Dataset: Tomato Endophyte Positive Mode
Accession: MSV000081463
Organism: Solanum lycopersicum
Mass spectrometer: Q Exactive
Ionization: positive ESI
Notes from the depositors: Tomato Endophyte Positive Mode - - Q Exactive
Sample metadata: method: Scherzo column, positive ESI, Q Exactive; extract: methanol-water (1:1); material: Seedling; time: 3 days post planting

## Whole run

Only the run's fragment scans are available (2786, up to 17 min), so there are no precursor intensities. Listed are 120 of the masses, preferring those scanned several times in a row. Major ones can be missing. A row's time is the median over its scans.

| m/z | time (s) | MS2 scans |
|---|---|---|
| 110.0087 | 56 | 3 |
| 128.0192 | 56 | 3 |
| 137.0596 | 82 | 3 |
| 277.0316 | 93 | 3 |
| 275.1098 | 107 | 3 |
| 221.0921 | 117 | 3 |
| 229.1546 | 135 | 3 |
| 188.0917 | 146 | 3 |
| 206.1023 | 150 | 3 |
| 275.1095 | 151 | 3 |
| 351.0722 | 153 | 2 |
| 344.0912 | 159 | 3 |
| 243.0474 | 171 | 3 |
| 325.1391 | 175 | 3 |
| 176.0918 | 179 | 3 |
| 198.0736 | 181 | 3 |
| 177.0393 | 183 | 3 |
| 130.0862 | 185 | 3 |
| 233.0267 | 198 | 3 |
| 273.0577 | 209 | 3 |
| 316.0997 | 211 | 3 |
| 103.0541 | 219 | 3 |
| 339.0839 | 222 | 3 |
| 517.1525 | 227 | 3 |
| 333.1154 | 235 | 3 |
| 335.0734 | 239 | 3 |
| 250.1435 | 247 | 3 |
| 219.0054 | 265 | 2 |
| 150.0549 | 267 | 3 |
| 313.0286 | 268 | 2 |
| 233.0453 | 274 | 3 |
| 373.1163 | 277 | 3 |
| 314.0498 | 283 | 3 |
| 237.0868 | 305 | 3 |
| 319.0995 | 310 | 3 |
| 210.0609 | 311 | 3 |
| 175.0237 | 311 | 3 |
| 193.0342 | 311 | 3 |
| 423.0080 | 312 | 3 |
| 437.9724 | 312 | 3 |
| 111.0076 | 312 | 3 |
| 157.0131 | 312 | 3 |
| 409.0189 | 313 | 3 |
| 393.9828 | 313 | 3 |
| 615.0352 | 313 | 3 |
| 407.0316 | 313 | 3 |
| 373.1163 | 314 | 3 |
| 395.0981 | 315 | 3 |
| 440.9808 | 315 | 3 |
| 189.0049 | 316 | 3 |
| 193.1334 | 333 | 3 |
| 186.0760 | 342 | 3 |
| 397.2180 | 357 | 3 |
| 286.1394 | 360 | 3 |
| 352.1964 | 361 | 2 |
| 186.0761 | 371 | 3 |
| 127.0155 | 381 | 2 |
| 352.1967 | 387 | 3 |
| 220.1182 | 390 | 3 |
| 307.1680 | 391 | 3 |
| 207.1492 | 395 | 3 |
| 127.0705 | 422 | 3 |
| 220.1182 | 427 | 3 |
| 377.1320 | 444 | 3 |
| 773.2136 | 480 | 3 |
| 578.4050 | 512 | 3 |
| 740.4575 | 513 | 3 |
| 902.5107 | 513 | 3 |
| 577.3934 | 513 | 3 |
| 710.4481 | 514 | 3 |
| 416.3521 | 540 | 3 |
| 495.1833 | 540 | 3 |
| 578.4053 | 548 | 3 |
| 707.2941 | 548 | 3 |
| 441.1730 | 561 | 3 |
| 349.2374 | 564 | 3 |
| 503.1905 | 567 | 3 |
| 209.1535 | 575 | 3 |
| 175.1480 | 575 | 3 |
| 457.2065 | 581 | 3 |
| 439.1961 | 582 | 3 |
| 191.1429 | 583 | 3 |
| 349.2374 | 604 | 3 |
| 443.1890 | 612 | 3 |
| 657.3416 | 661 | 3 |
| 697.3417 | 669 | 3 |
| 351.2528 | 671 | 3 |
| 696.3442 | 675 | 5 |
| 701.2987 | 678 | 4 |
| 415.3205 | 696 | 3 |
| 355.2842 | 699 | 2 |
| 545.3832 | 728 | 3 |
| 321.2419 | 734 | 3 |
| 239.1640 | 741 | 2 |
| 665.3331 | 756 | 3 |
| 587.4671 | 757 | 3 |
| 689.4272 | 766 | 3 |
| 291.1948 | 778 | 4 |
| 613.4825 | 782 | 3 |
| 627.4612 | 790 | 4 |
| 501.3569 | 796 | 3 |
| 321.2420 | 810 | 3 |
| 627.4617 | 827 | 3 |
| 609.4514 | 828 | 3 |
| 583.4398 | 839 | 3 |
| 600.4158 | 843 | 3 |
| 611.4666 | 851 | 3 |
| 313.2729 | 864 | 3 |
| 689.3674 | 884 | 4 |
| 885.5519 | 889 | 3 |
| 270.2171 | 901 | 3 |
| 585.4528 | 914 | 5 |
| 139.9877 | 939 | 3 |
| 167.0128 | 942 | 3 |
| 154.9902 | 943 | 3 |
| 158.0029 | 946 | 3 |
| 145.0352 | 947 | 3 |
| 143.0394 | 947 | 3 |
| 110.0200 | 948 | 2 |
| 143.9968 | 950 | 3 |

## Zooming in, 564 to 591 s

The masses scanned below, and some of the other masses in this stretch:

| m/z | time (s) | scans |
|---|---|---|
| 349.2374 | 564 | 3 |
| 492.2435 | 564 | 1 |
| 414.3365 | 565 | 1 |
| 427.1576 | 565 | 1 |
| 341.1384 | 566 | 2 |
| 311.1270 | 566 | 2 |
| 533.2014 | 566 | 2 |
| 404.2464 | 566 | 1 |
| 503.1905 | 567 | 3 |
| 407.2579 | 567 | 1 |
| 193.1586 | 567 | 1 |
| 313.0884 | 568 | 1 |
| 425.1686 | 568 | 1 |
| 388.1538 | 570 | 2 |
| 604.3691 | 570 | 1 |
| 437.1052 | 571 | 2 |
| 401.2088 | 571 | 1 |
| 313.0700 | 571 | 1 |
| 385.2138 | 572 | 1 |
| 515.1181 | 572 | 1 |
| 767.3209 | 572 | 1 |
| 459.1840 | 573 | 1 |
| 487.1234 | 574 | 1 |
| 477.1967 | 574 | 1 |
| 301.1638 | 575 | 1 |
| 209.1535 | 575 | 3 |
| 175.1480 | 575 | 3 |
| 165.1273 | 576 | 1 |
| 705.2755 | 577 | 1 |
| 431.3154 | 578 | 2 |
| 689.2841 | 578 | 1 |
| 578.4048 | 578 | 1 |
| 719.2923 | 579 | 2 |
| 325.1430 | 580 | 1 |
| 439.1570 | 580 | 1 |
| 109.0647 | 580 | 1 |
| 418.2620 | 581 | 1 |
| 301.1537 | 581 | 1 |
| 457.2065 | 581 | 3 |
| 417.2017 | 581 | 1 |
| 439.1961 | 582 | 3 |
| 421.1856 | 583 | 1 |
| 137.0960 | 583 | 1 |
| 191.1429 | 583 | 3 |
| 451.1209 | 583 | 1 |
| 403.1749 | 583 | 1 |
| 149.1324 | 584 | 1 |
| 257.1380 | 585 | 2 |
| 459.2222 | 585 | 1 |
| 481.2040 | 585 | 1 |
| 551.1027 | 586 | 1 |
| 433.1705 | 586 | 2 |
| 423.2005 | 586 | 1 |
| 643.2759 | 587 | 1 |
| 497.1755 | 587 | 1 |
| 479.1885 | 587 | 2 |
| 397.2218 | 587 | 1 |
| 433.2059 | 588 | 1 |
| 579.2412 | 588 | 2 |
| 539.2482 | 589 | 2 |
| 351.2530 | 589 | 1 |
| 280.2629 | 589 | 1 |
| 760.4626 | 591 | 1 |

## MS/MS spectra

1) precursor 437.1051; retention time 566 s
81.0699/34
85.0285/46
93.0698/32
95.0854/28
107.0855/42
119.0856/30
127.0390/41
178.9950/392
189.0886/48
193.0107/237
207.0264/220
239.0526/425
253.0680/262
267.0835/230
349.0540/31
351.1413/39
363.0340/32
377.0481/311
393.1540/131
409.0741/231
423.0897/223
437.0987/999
Neutral losses: C2H4 to 409.0741. Candidate ion formulas, none certain: C18H22NaO11+ 0.60; C24H21O6S+ 0.37. If right, neutral C18H22O11, [M+Na]+. If C18H22NaO11+: fragments: 423.0897 C17H20NaO11+, 409.0741 C16H18NaO11+, 377.0481 C15H14NaO10+, 267.0835 C11H16NaO6+, 253.0680 C10H14NaO6+, 239.0526 C9H12NaO6+, 207.0264 C8H8NaO5+, 193.0107 C7H6NaO5+, 189.0886 C10H14NaO2+, 178.9950 C6H4NaO5+, 127.0390 C6H7O3+, 119.0856 C9H11+, 107.0855 C8H11+, 95.0854 C7H11+, 93.0698 C7H9+, 85.0285 C4H5O2+, 81.0699 C6H9+.

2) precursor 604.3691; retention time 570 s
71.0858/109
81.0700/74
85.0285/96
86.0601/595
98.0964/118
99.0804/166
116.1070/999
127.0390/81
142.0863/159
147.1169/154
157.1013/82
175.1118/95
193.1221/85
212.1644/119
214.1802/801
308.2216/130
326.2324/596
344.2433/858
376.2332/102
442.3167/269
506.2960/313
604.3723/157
Neutral losses: C6H10O5 to 442.3167. Candidate ion formulas, none certain: C30H54NO11+ 0.77. If C30H54NO11+: assigned product ions: 506.2960 C24H44NO10+, 442.3167 C24H44NO6+, 376.2332 C18H34NO7+, 344.2433 C18H34NO5+, 326.2324 C18H32NO4+, 308.2216 C18H30NO3+, 214.1802 C12H24NO2+, 212.1644 C12H22NO2+, 193.1221 C12H17O2+, 175.1118 C12H15O+, 157.1013 C12H13+, 147.1169 C11H15+, 127.0390 C6H7O3+, 99.0804 C6H11O+, 85.0285 C4H5O2+, 81.0700 C6H9+, 71.0858 C5H11+.

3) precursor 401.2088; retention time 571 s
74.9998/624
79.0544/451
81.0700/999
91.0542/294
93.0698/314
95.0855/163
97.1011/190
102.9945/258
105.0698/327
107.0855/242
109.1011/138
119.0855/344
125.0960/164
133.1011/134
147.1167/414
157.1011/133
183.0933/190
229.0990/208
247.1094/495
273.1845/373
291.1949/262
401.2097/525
Small ions: 157.1011 C12H13+, 147.1167 C11H15+, 133.1011 C10H13+, 125.0960 C8H13O+, 119.0855 C9H11+, 109.1011 C8H13+, 107.0855 C8H11+, 105.0698 C8H9+, 97.1011 C7H13+, 95.0855 C7H11+, 93.0698 C7H9+, 91.0542 C7H7+, 81.0700 C6H9+, 79.0544 C6H7+. Possible markers: 91.0542 (benzyl or tropylium). Candidate ion formulas, none certain: C20H34O6P+ 0.35.

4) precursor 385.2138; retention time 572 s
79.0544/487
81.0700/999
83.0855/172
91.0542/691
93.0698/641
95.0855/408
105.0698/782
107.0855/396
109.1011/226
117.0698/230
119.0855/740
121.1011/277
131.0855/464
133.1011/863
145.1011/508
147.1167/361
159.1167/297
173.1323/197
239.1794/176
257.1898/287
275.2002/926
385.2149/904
Best formula C22H34O3 as [M+K]+; not identified further.
Assigned peaks:
m/z 79.0544 C6H7+
m/z 81.0700 C6H9+
m/z 83.0855 C6H11+
m/z 91.0542 C7H7+
m/z 93.0698 C7H9+
m/z 95.0855 C7H11+
m/z 105.0698 C8H9+
m/z 107.0855 C8H11+
m/z 109.1011 C8H13+
m/z 117.0698 C9H9+
m/z 119.0855 C9H11+
m/z 121.1011 C9H13+
m/z 131.0855 C10H11+
m/z 133.1011 C10H13+
m/z 145.1011 C11H13+
m/z 147.1167 C11H15+
m/z 159.1167 C12H15+
m/z 173.1323 C13H17+
m/z 239.1794 C18H23+
m/z 257.1898 C18H25O+
m/z 275.2002 C18H27O2+
m/z 385.2149 C22H34KO3+ precursor

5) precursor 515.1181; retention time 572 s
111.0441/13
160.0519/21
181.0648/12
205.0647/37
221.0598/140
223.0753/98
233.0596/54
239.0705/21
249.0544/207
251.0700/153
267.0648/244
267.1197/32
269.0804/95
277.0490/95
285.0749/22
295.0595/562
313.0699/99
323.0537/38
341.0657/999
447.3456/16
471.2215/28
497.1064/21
Ion formula C25H23O12+; adduct and structure open. (p = 1.00).
Assigned peaks:
m/z 221.0598 C15H9O2+
m/z 223.0753 C15H11O2+
m/z 233.0596 C16H9O2+
m/z 249.0544 C16H9O3+
m/z 251.0700 C16H11O3+
m/z 267.0648 C16H11O4+
m/z 269.0804 C16H13O4+
m/z 277.0490 C17H9O4+
m/z 295.0595 C17H11O5+
m/z 313.0699 C17H13O6+
m/z 341.0657 C18H13O7+

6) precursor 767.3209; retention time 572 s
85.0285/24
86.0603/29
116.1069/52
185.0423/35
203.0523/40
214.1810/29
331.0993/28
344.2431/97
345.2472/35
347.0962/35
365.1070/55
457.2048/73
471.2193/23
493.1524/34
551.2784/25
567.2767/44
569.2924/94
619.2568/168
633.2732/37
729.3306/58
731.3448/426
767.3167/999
Neutral losses: HCl to 731.3448. Small ions: 116.1069 C6H14NO+, 86.0603 C4H8NO+, 85.0285 C4H5O2+.

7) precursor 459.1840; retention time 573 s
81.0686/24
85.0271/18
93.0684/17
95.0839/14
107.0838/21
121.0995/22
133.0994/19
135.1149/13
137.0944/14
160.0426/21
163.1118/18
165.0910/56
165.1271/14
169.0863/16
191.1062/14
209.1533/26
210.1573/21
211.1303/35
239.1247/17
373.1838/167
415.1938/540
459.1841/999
Tentative composition C19H32NaO11+. Another ion of the same compound would help confirm this. (p = 0.56).
Assigned peaks:
m/z 165.0910 C10H13O2+
m/z 209.1533 C13H21O2+
m/z 211.1303 C10H20NaO3+
m/z 373.1838 C16H30NaO8+ loss of C3H2O3
m/z 415.1938 C18H32NaO9+ loss of CO2
m/z 459.1841 C19H32NaO11+ precursor

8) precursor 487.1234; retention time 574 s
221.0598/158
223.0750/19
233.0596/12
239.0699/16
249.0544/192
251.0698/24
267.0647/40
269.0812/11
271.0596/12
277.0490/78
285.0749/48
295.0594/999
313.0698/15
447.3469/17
Ion formula C24H23O11+; adduct and structure open. (p = 0.97).
Assigned peaks:
m/z 221.0598 C15H9O2+
m/z 249.0544 C16H9O3+
m/z 267.0647 C16H11O4+
m/z 277.0490 C17H9O4+
m/z 285.0749 C16H13O5+
m/z 295.0594 C17H11O5+

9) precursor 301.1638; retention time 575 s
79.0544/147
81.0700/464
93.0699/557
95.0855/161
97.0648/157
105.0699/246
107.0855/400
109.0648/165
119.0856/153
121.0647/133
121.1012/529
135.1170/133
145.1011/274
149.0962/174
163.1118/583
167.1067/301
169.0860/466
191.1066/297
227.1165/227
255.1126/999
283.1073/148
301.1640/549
Tentative composition C15H25O6+. A better scan would help confirm this. (p = 0.72).
Assigned peaks:
m/z 79.0544 C6H7+
m/z 81.0700 C6H9+
m/z 93.0699 C7H9+
m/z 95.0855 C7H11+
m/z 97.0648 C6H9O+
m/z 105.0699 C8H9+
m/z 107.0855 C8H11+
m/z 109.0648 C7H9O+
m/z 119.0856 C9H11+
m/z 121.0647 C8H9O+
m/z 121.1012 C9H13+
m/z 135.1170 C10H15+
m/z 145.1011 C11H13+
m/z 149.0962 C10H13O+
m/z 163.1118 C11H15O+
m/z 167.1067 C10H15O2+
m/z 169.0860 C9H13O3+
m/z 191.1066 C12H15O2+
m/z 301.1640 C15H25O6+ precursor

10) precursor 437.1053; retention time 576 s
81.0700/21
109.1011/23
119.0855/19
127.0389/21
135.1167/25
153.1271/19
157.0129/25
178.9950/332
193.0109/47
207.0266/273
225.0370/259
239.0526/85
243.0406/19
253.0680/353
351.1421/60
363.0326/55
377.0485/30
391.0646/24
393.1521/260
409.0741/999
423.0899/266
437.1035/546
Tentative composition C18H22NaO11+. A better scan would help confirm this. (p = 0.73).
Assigned peaks:
m/z 178.9950 C6H4NaO5+
m/z 193.0109 C7H6NaO5+
m/z 207.0266 C8H8NaO5+
m/z 225.0370 C8H10NaO6+
m/z 239.0526 C9H12NaO6+
m/z 253.0680 C10H14NaO6+
m/z 363.0326 C14H12NaO10+ loss of C4H10O
m/z 409.0741 C16H18NaO11+ loss of C2H4
m/z 423.0899 C17H20NaO11+ loss of CH2
m/z 437.1035 C18H22NaO11+ precursor

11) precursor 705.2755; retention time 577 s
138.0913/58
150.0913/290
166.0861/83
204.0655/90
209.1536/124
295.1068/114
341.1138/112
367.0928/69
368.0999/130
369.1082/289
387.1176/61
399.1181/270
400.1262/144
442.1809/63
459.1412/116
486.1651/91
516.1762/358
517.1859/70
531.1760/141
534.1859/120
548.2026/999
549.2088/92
Small ions: 150.0913 C9H12NO+, 138.0913 C8H12NO+.

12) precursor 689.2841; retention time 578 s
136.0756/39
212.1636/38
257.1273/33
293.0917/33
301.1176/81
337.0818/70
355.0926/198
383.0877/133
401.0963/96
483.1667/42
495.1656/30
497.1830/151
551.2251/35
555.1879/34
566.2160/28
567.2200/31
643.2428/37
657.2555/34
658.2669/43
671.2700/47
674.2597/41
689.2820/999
Neutral losses: C2H6O to 643.2428. Small ions: 136.0756 C8H10NO+. Possible markers: 136.0756 (tyrosine immonium).

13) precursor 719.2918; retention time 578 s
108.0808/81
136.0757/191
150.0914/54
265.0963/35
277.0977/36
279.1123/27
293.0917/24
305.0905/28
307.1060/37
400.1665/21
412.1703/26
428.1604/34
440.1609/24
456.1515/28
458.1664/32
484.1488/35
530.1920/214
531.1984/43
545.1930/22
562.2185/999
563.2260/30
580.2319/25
Small ions: 150.0914 C9H12NO+, 136.0757 C8H10NO+, 108.0808 C7H10N+. Possible markers: 136.0757 (tyrosine immonium).

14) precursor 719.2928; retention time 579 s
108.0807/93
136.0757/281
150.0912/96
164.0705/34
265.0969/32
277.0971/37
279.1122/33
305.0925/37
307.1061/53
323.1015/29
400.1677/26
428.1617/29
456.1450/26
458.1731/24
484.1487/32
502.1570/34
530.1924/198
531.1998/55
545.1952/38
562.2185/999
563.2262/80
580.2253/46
Small ions: 150.0912 C9H12NO+, 136.0757 C8H10NO+, 108.0807 C7H10N+. Possible markers: 136.0757 (tyrosine immonium).

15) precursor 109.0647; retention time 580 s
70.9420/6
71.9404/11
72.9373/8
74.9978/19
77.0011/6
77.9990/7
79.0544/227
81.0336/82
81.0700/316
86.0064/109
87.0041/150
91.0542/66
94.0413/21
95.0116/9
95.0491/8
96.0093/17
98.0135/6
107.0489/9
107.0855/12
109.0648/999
Ion formula C7H9O+; adduct and structure open. (p = 1.00).
Assigned peaks:
m/z 79.0544 C6H7+ loss of CH2O
m/z 81.0336 C5H5O+ loss of C2H4
m/z 81.0700 C6H9+ loss of CO
m/z 91.0542 C7H7+ loss of H2O
m/z 109.0648 C7H9O+ precursor

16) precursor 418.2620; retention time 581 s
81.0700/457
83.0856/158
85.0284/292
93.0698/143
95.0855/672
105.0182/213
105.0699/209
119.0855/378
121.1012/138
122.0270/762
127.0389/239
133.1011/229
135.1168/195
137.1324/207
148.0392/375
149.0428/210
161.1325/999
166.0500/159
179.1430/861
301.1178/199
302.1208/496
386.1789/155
Likely formula C21H39NO5S ([M+H]+, ion C21H40NO5S+). A better scan would help confirm this. (p = 0.87).
Assigned peaks:
m/z 81.0700 C6H9+
m/z 83.0856 C6H11+
m/z 85.0284 C4H5O2+
m/z 93.0698 C7H9+
m/z 95.0855 C7H11+
m/z 105.0182 C3H5O4+
m/z 105.0699 C8H9+
m/z 119.0855 C9H11+
m/z 121.1012 C9H13+
m/z 122.0270 C3H8NO2S+
m/z 127.0389 C6H7O3+
m/z 133.1011 C10H13+
m/z 135.1168 C10H15+
m/z 137.1324 C10H17+
m/z 148.0392 C8H6NO2+
m/z 149.0428 C9H9S+
m/z 161.1325 C12H17+
m/z 166.0500 C8H8NO3+
m/z 179.1430 C12H19O+

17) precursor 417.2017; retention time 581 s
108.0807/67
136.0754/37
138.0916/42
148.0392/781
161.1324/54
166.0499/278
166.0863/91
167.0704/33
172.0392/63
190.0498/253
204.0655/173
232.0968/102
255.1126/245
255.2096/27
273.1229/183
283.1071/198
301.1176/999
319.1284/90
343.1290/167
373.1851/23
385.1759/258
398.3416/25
Likely formula C22H28N2O6 ([M+H]+, ion C22H29N2O6+). (p = 0.80).
Assigned peaks:
m/z 108.0807 C7H10N+
m/z 138.0916 C8H12NO+
m/z 148.0392 C8H6NO2+
m/z 161.1324 C12H17+
m/z 166.0499 C8H8NO3+
m/z 166.0863 C9H12NO2+
m/z 172.0392 C10H6NO2+
m/z 190.0498 C10H8NO3+
m/z 204.0655 C11H10NO3+
m/z 232.0968 C13H14NO3+
m/z 255.1126 C15H15N2O2+
m/z 273.1229 C15H17N2O3+
m/z 283.1071 C16H15N2O3+
m/z 301.1176 C16H17N2O4+
m/z 319.1284 C16H19N2O5+ loss of C6H10O
m/z 343.1290 C18H19N2O5+ loss of C4H10O
m/z 385.1759 C21H25N2O5+ loss of CH4O

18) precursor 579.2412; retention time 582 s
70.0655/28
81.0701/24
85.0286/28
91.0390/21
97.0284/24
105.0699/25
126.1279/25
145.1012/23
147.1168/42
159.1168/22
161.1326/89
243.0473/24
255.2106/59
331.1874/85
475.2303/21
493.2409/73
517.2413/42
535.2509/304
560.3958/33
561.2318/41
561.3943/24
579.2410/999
Likely formula C27H40O12 ([M+Na]+, ion C27H40NaO12+). (p = 0.92).
Assigned peaks:
m/z 81.0701 C6H9+
m/z 85.0286 C4H5O2+
m/z 91.0390 C3H7O3+
m/z 97.0284 C5H5O2+
m/z 105.0699 C8H9+
m/z 145.1012 C11H13+
m/z 147.1168 C11H15+
m/z 159.1168 C12H15+
m/z 161.1326 C12H17+
m/z 243.0473 C8H12NaO7+
m/z 255.2106 C19H27+
m/z 331.1874 C18H28NaO4+
m/z 475.2303 C24H36NaO8+
m/z 493.2409 C24H38NaO9+ loss of C3H2O3
m/z 517.2413 C26H38NaO9+ loss of CH2O3
m/z 535.2509 C26H40NaO10+ loss of CO2
m/z 561.2318 C27H38NaO11+ loss of H2O
m/z 579.2410 C27H40NaO12+ precursor

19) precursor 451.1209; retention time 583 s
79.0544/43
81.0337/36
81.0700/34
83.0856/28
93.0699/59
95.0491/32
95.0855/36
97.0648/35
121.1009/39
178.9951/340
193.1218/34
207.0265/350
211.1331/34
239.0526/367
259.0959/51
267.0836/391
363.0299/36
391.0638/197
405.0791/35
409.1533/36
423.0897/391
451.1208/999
Likely formula C19H24O11 ([M+Na]+, ion C19H24NaO11+). (p = 0.89).
Assigned peaks:
m/z 79.0544 C6H7+
m/z 81.0337 C5H5O+
m/z 81.0700 C6H9+
m/z 83.0856 C6H11+
m/z 93.0699 C7H9+
m/z 95.0491 C6H7O+
m/z 95.0855 C7H11+
m/z 97.0648 C6H9O+
m/z 121.1009 C9H13+
m/z 178.9951 C6H4NaO5+
m/z 193.1218 C12H17O2+
m/z 207.0265 C8H8NaO5+
m/z 211.1331 C12H19O3+
m/z 239.0526 C9H12NaO6+
m/z 259.0959 C15H15O4+
m/z 267.0836 C11H16NaO6+
m/z 391.0638 C16H16NaO10+ loss of C3H8O
m/z 405.0791 C17H18NaO10+ loss of C2H6O
m/z 423.0897 C17H20NaO11+ loss of C2H4
m/z 451.1208 C19H24NaO11+ precursor

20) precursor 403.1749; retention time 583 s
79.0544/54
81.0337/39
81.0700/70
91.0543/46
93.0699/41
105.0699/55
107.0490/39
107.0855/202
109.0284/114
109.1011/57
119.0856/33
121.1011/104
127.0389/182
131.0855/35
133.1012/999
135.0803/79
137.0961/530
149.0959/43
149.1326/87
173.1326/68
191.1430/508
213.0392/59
Likely formula C22H26O7 ([M+H]+, ion C22H27O7+). (p = 0.81).
Assigned peaks:
m/z 79.0544 C6H7+
m/z 81.0700 C6H9+
m/z 91.0543 C7H7+
m/z 93.0699 C7H9+
m/z 105.0699 C8H9+
m/z 107.0855 C8H11+
m/z 109.0284 C6H5O2+
m/z 109.1011 C8H13+
m/z 121.1011 C9H13+
m/z 127.0389 C6H7O3+
m/z 133.1012 C10H13+
m/z 135.0803 C9H11O+
m/z 137.0961 C9H13O+
m/z 149.0959 C10H13O+
m/z 149.1326 C11H17+
m/z 173.1326 C13H17+
m/z 191.1430 C13H19O+
m/z 213.0392 C9H9O6+

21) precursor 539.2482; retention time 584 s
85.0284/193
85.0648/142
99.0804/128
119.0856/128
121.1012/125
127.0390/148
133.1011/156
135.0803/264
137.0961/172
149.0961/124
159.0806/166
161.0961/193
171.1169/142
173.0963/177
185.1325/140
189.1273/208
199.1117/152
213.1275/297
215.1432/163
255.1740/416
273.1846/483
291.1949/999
Likely formula C27H38O11 ([M+H]+, ion C27H39O11+). (p = 0.88).
Assigned peaks:
m/z 85.0284 C4H5O2+
m/z 85.0648 C5H9O+
m/z 99.0804 C6H11O+
m/z 119.0856 C9H11+
m/z 121.1012 C9H13+
m/z 127.0390 C6H7O3+
m/z 133.1011 C10H13+
m/z 135.0803 C9H11O+
m/z 137.0961 C9H13O+
m/z 149.0961 C10H13O+
m/z 159.0806 C11H11O+
m/z 161.0961 C11H13O+
m/z 171.1169 C13H15+
m/z 173.0963 C12H13O+
m/z 185.1325 C14H17+
m/z 189.1273 C13H17O+
m/z 199.1117 C14H15O+
m/z 213.1275 C15H17O+
m/z 215.1432 C15H19O+
m/z 255.1740 C18H23O+
m/z 273.1846 C18H25O2+
m/z 291.1949 C18H27O3+

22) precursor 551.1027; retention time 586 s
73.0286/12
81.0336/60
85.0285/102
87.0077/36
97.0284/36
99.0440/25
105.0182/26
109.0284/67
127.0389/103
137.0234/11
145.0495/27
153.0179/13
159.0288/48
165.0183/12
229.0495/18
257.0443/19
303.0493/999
[M+H]+, C24H22O15, O=C(O)CC(=O)OCC1OC(Oc2c(-c3ccc(O)c(O)c3)oc3cc(O)cc(O)c3c2=O)C(O)C(O)C1O, Quercetin 3-O-malonylglucoside [level 2] Stereochemistry is not determined.
Assigned peaks:
m/z 73.0286 C3H5O2+
m/z 81.0336 C5H5O+
m/z 85.0285 C4H5O2+
m/z 87.0077 C3H3O3+
m/z 97.0284 C5H5O2+
m/z 99.0440 C5H7O2+
m/z 105.0182 C3H5O4+
m/z 109.0284 C6H5O2+
m/z 127.0389 C6H7O3+
m/z 145.0495 C6H9O4+
m/z 159.0288 C6H7O5+
m/z 303.0493 C15H11O7+

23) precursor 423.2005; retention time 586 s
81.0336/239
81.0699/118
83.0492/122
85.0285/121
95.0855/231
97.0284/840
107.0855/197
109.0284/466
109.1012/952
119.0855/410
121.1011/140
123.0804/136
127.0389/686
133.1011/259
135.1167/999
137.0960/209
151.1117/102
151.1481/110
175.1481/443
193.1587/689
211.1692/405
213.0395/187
Ion formula C22H31O8+; adduct and structure open. (p = 0.99).
Assigned peaks:
m/z 81.0336 C5H5O+
m/z 81.0699 C6H9+
m/z 83.0492 C5H7O+
m/z 85.0285 C4H5O2+
m/z 95.0855 C7H11+
m/z 97.0284 C5H5O2+
m/z 107.0855 C8H11+
m/z 109.0284 C6H5O2+
m/z 109.1012 C8H13+
m/z 119.0855 C9H11+
m/z 121.1011 C9H13+
m/z 123.0804 C8H11O+
m/z 127.0389 C6H7O3+
m/z 133.1011 C10H13+
m/z 135.1167 C10H15+
m/z 137.0960 C9H13O+
m/z 151.1117 C10H15O+
m/z 151.1481 C11H19+
m/z 175.1481 C13H19+
m/z 193.1587 C13H21O+
m/z 211.1692 C13H23O2+
m/z 213.0395 C9H9O6+

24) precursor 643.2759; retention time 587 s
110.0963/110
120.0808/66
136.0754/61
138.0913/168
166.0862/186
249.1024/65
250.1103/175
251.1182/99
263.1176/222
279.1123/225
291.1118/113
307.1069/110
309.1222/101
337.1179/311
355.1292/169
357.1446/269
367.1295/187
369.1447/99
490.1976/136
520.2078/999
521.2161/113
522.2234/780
Likely formula C35H38N4O8 ([M+H]+, ion C35H39N4O8+). (p = 0.95).
Assigned peaks:
m/z 110.0963 C7H12N+
m/z 120.0808 C8H10N+
m/z 136.0754 C8H10NO+
m/z 138.0913 C8H12NO+
m/z 166.0862 C9H12NO2+
m/z 249.1024 C16H13N2O+
m/z 250.1103 C16H14N2O+•
m/z 251.1182 C16H15N2O+
m/z 263.1176 C17H15N2O+
m/z 279.1123 C17H15N2O2+
m/z 291.1118 C18H15N2O2+
m/z 307.1069 C18H15N2O3+
m/z 309.1222 C18H17N2O3+
m/z 337.1179 C19H17N2O4+
m/z 355.1292 C19H19N2O5+
m/z 357.1446 C19H21N2O5+
m/z 367.1295 C20H19N2O5+
m/z 369.1447 C20H21N2O5+
m/z 490.1976 C27H28N3O6+
m/z 520.2078 C28H30N3O7+
m/z 522.2234 C28H32N3O7+

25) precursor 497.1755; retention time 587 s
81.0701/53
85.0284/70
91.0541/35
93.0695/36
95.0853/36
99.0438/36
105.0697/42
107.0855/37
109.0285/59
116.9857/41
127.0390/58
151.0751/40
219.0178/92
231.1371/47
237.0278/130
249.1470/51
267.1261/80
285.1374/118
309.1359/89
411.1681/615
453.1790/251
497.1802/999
Small ions: 127.0390 C6H7O3+, 109.0285 C6H5O2+, 107.0855 C8H11+, 105.0697 C8H9+, 99.0438 C5H7O2+, 95.0853 C7H11+, 93.0695 C7H9+, 91.0541 C7H7+, 85.0284 C4H5O2+, 81.0701 C6H9+.

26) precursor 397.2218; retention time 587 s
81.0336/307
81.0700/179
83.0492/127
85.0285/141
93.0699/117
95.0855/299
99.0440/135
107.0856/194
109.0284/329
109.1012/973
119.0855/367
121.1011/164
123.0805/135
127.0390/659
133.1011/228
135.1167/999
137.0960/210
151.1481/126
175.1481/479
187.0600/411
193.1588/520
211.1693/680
Likely formula C21H32O7 ([M+H]+, ion C21H33O7+). (p = 0.78).
Assigned peaks:
m/z 81.0336 C5H5O+
m/z 81.0700 C6H9+
m/z 83.0492 C5H7O+
m/z 85.0285 C4H5O2+
m/z 93.0699 C7H9+
m/z 95.0855 C7H11+
m/z 99.0440 C5H7O2+
m/z 107.0856 C8H11+
m/z 109.0284 C6H5O2+
m/z 109.1012 C8H13+
m/z 119.0855 C9H11+
m/z 121.1011 C9H13+
m/z 123.0805 C8H11O+
m/z 127.0390 C6H7O3+
m/z 133.1011 C10H13+
m/z 135.1167 C10H15+
m/z 137.0960 C9H13O+
m/z 151.1481 C11H19+
m/z 175.1481 C13H19+
m/z 187.0600 C8H11O5+
m/z 193.1588 C13H21O+
m/z 211.1693 C13H23O2+

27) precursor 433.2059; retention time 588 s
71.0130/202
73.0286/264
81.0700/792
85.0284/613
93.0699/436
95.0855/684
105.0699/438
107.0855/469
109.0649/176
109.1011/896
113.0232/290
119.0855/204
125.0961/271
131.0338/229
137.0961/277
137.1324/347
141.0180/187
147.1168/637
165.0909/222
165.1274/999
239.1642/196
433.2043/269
Ion formula C20H33O10+; adduct and structure open. (p = 0.95).
Assigned peaks:
m/z 71.0130 C3H3O2+
m/z 73.0286 C3H5O2+
m/z 81.0700 C6H9+
m/z 85.0284 C4H5O2+
m/z 93.0699 C7H9+
m/z 95.0855 C7H11+
m/z 105.0699 C8H9+
m/z 107.0855 C8H11+
m/z 109.0649 C7H9O+
m/z 109.1011 C8H13+
m/z 113.0232 C5H5O3+
m/z 119.0855 C9H11+
m/z 125.0961 C8H13O+
m/z 131.0338 C5H7O4+
m/z 137.0961 C9H13O+
m/z 137.1324 C10H17+
m/z 141.0180 C6H5O4+
m/z 147.1168 C11H15+
m/z 165.0909 C10H13O2+
m/z 165.1274 C11H17O+
m/z 239.1642 C14H23O3+
m/z 433.2043 C20H33O10+ precursor

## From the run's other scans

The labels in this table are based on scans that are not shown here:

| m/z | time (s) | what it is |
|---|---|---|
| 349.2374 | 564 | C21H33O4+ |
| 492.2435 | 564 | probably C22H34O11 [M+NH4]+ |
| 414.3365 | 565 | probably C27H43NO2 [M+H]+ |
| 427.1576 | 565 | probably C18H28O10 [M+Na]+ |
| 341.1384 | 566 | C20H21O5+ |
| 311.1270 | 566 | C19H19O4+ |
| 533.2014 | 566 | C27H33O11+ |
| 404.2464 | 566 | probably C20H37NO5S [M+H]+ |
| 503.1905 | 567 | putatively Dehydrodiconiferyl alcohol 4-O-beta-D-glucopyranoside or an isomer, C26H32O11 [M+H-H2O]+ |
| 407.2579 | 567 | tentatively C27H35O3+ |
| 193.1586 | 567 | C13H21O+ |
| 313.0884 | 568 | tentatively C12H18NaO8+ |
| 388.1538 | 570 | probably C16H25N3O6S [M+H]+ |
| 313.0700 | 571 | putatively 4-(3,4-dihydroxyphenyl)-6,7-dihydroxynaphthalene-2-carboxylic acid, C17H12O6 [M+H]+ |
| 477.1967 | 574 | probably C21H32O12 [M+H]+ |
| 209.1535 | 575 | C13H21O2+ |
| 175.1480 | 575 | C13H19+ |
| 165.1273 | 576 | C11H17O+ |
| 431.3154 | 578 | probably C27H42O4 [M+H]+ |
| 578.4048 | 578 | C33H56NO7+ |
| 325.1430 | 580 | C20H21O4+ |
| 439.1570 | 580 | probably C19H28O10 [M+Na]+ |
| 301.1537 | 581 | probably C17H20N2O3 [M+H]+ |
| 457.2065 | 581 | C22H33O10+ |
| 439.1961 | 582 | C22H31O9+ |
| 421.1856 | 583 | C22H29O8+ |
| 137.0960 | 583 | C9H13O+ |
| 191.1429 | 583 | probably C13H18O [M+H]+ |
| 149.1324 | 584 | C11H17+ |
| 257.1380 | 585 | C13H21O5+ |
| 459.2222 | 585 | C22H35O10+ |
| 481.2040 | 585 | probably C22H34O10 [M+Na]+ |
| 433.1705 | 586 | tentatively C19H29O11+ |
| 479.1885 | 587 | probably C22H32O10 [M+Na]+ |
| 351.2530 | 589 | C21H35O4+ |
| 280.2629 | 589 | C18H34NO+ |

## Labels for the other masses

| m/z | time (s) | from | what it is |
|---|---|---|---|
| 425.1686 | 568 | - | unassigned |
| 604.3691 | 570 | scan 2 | unassigned |
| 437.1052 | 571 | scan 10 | tentatively C18H22NaO11+ |
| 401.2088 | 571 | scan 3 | unassigned |
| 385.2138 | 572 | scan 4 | probably C22H34O3 [M+K]+ |
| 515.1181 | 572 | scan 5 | C25H23O12+ |
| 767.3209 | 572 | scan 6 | unassigned |
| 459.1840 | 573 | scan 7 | tentatively C19H32NaO11+ |
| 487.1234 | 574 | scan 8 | C24H23O11+ |
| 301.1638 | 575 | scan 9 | tentatively C15H25O6+ |
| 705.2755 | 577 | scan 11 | unassigned |
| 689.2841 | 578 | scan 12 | unassigned |
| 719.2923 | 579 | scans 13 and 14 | unassigned |
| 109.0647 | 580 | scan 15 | C7H9O+ |
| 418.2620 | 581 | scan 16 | probably C21H39NO5S [M+H]+ |
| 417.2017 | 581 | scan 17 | probably C22H28N2O6 [M+H]+ |
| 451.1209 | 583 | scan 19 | probably C19H24O11 [M+Na]+ |
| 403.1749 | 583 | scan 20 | probably C22H26O7 [M+H]+ |
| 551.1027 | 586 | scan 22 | putatively Quercetin 3-O-malonylglucoside or an isomer, C24H22O15 [M+H]+ |
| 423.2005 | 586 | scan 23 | C22H31O8+ |
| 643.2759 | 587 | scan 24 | probably C35H38N4O8 [M+H]+ |
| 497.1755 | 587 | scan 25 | unassigned |
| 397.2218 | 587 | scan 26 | probably C21H32O7 [M+H]+ |
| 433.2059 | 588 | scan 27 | C20H33O10+ |
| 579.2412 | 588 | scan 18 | probably C27H40O12 [M+Na]+ |
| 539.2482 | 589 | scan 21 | probably C27H38O11 [M+H]+ |
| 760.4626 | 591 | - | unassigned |